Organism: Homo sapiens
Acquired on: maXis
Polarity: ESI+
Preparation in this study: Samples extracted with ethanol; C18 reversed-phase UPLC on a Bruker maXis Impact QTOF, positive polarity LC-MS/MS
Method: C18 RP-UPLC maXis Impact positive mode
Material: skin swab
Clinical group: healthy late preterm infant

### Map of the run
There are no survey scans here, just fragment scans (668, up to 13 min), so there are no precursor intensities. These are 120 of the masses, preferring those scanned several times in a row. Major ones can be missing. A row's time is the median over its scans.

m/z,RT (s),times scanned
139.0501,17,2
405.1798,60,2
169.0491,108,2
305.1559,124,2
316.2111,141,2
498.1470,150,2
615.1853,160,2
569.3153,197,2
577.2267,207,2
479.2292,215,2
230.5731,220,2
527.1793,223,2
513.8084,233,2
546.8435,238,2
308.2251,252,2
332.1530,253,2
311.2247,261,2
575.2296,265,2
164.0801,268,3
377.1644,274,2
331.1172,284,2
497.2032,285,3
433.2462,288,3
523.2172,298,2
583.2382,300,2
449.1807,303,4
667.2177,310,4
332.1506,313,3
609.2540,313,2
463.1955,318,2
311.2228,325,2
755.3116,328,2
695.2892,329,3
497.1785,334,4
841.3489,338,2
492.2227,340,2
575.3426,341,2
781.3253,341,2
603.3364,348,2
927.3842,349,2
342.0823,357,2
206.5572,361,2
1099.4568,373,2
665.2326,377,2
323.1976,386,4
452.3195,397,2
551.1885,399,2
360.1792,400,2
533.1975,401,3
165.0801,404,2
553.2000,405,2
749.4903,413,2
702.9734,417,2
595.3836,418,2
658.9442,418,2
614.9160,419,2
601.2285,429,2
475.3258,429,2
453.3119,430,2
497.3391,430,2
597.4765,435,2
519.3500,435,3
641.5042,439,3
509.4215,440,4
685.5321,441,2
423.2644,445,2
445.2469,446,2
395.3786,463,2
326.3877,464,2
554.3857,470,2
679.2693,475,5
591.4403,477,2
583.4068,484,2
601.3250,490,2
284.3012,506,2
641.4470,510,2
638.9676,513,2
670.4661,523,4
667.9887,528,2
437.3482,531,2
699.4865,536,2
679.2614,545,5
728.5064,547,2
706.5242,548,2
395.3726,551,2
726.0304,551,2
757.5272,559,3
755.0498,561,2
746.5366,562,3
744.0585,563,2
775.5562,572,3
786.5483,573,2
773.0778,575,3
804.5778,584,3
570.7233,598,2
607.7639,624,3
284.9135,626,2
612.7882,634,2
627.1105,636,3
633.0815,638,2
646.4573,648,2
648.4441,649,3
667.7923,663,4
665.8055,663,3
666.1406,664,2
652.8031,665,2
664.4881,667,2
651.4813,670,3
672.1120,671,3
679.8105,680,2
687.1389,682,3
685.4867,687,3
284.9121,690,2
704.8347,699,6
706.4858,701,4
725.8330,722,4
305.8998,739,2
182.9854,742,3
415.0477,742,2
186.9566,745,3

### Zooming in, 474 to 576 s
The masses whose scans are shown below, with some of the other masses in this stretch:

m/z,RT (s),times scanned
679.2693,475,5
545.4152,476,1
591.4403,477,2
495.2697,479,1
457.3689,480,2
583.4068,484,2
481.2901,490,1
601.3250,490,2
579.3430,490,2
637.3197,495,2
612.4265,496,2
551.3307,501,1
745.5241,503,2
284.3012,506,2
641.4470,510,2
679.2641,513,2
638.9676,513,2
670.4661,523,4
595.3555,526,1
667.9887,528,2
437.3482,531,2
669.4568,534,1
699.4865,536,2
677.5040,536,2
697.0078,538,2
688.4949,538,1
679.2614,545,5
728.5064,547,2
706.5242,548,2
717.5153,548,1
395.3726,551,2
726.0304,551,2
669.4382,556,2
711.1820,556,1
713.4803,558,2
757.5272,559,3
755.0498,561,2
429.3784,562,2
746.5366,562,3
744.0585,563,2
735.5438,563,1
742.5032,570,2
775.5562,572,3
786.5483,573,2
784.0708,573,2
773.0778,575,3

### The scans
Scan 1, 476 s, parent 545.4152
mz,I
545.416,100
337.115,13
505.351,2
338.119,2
Ion formula probably C32H58NaO5+. Another ion of the same compound would help confirm this.

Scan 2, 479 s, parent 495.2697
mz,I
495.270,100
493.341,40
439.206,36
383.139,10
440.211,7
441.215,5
Likely formula C30H39O4P ([M+H]+, ion C30H40O4P+). A better scan would help confirm this.
Candidates for C30H39O4P [M+H]+, with the chance of each: tris(4-tert-butylphenyl) phosphate, CC(C)(C)c1ccc(OP(=O)(Oc2ccc(C(C)(C)C)cc2)Oc2ccc(C(C)(C)C)cc2)cc1: 38%; Tris(tert-butylphenyl) phosphate, CC(C)(C)c1ccccc1OP(=O)(Oc1ccccc1C(C)(C)C)Oc1ccccc1C(C)(C)C: 6%; tris[4-(2-methylpropyl)phenyl] phosphate, CC(C)Cc1ccc(OP(=O)(Oc2ccc(CC(C)C)cc2)Oc2ccc(CC(C)C)cc2)cc1: 4%; something else: 52%
Peaks: 495.270: C30H40O4P+ precursor; 441.215: C26H34O4P+ (loss of C4H6); 439.206: C26H32O4P+ (loss of C4H8); 383.139: C22H24O4P+

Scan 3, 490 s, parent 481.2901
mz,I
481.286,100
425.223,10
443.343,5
Ion formula probably C32H37N2O2+. A better scan would help confirm this.
Candidates for C32H36N2O2 [M+H]+, with the chance of each: 4-[4-(4-butoxyanilino)phenyl]-N-(4-butoxyphenyl)aniline, CCCCOc1ccc(Nc2ccc(-c3ccc(Nc4ccc(OCCCC)cc4)cc3)cc2)cc1: 6%; CCCCn1c2cc3c(=O)c4c(C)cc(C)cc4n(CCCC)c3cc2c(=O)c2c(C)cc(C)cc21: 5%; 2,5,9-tributyl-12H-quinolino[2,3-b]acridine-7,14-dione, CCCCc1ccc2[nH]c3cc4c(=O)c5cc(CCCC)ccc5n(CCCC)c4cc3c(=O)c2c1: 3%; something else: 86%
Peaks: 481.286: C32H37N2O2+ precursor; 425.223: C28H29N2O2+ (loss of C4H8)

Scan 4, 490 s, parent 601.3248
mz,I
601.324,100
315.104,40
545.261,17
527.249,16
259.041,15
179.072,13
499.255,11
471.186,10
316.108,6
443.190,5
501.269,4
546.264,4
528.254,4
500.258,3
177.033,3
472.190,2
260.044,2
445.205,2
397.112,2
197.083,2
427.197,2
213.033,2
Formula candidates: C30H49O12+, score 0.25. Neutral losses: C4H8 to 545.261.

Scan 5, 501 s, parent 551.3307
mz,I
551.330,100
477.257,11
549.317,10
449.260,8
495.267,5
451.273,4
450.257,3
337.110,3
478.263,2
Ion formula probably C33H44FN2O4+. A better scan would help confirm this.
Candidates for C33H43FN2O4 [M+H]+, with the chance of each: Cc1nc2c(cc(C3CCC(C)(C)CC3)n2C)c(-c2cc(F)c3c(c2C)CCCO3)c1C(OC(C)(C)C)C(=O)O: 27%; something else: 73%
Peaks: 551.330: C33H44FN2O4+ precursor; 495.267: C29H36FN2O4+ (loss of C4H8); 477.257: C29H34FN2O3+ (loss of C4H10O); 450.257: C32H33FN+

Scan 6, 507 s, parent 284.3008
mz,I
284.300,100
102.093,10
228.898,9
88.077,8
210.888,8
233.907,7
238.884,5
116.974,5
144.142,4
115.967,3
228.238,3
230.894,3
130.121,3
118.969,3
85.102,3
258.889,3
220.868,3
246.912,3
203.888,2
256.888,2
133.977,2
Reads as inorganic or metal-containing ion. A better scan would help confirm this.

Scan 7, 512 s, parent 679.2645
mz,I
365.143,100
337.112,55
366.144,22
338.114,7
Formula candidates: C33H43O15+, score 0.24.

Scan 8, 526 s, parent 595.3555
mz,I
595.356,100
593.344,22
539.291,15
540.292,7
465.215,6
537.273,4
Ion formula probably C33H52N2NaO4S+. Another ion of the same compound would help confirm this.

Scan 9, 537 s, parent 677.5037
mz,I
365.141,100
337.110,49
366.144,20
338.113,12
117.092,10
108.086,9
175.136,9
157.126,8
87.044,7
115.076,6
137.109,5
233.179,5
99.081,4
Ion formula probably C37H70N2NaO7+. A better scan would help confirm this.

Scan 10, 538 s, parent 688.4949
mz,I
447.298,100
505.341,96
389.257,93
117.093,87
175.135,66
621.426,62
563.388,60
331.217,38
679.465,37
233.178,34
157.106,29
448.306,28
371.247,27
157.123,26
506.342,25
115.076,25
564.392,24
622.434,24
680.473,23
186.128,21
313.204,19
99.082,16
Low-mass fragments fit 99.082 C6H11O+.

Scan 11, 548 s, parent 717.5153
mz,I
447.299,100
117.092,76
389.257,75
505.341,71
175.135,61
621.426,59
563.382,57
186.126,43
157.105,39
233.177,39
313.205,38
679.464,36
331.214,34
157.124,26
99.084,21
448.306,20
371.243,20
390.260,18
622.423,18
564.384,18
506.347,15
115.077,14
Formula candidates: C39H73O11+, score 0.10.

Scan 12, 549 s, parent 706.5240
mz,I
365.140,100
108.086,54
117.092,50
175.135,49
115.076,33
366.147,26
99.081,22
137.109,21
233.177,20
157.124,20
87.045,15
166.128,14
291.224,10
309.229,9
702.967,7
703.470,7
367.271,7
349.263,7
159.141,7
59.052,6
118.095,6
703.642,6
Low-mass fragments fit 157.124 C9H17O2+, 137.109 C8H13N2+, 87.045 C4H7O2+.

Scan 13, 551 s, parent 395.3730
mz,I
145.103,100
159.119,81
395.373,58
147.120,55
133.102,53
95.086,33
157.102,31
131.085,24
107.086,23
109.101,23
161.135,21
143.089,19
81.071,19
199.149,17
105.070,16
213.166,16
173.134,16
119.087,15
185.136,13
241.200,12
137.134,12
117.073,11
Low-mass fragments fit 137.134 C10H17+, 95.086 C7H11+, 81.071 C6H9+.

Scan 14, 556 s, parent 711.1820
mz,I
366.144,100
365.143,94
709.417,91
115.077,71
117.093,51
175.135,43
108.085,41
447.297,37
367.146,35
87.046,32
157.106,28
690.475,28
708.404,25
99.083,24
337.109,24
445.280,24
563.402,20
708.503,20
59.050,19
Low-mass fragments fit 117.093 C6H13O2+, 87.046 C4H7O2+, 59.050 C3H7O+.

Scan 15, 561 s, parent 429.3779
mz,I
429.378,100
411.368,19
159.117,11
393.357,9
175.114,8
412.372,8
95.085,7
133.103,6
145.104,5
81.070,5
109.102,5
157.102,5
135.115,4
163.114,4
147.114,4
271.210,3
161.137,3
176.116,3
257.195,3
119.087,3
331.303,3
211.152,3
Ion formula C29H49O2+; adduct and structure open. A better scan would help confirm this.

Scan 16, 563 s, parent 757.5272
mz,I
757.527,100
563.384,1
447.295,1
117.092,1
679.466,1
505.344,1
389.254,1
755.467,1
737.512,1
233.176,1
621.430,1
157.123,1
Ion formula probably C42H75N2NaO6P+. Another ion of the same compound would help confirm this.
Peaks: 757.527: C42H75N2NaO6P+ precursor; 157.123: C9H17O2+; 117.092: C6H13O2+

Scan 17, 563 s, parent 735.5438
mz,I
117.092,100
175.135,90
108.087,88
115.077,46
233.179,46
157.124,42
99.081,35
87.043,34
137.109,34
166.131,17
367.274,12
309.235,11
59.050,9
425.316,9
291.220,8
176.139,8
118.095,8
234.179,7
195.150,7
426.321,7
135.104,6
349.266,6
Ion formula probably C42H76N2O6P+. A better scan would help confirm this.
Peaks: 157.124: C9H17O2+; 117.092: C6H13O2+; 115.077: C6H11O2+; 99.081: C6H11O+; 87.043: C4H7O2+; 59.050: C3H7O+

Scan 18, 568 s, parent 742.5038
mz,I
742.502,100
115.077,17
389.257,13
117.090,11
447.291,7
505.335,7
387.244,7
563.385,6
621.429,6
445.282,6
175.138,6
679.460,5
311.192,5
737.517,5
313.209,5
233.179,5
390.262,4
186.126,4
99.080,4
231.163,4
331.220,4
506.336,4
Formula candidates: C40H73NO9P+, score 0.36.

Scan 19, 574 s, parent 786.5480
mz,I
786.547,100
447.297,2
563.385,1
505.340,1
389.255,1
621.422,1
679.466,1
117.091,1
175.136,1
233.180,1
Tentatively the lipid PC O-36:6 (C44H78NO7P, [M+Na]+). Another ion of the same compound would help confirm this.
Peaks: 786.547: C44H78NNaO7P+ precursor; 447.297: C25H45NaO3P+; 117.091: C6H13O2+

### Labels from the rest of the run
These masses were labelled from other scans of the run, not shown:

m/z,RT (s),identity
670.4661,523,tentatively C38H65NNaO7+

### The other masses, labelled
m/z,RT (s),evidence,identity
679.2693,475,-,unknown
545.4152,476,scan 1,tentatively C32H58NaO5+
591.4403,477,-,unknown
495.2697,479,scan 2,probably C30H39O4P [M+H]+
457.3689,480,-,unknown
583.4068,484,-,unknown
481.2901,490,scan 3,tentatively C32H37N2O2+
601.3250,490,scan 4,unknown
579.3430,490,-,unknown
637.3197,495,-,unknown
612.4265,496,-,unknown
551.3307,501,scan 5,tentatively C33H44FN2O4+
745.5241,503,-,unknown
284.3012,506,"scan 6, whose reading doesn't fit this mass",unknown
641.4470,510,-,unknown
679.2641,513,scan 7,unknown
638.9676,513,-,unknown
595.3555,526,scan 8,tentatively C33H52N2NaO4S+
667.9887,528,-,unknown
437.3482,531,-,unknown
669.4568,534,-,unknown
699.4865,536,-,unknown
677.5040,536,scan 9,tentatively C37H70N2NaO7+
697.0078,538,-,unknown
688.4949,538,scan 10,unknown
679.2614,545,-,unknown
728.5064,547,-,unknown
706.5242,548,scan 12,unknown
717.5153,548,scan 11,unknown
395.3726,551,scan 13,unknown
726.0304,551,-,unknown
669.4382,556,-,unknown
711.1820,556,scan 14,unknown
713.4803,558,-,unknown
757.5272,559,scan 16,tentatively C42H75N2NaO6P+
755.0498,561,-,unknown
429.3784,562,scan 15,probably C29H49O2+
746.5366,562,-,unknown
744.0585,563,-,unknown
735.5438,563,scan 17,tentatively C42H76N2O6P+
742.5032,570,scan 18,unknown
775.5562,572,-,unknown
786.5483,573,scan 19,"tentatively PC O-36:6, C44H78NO7P [M+Na]+"
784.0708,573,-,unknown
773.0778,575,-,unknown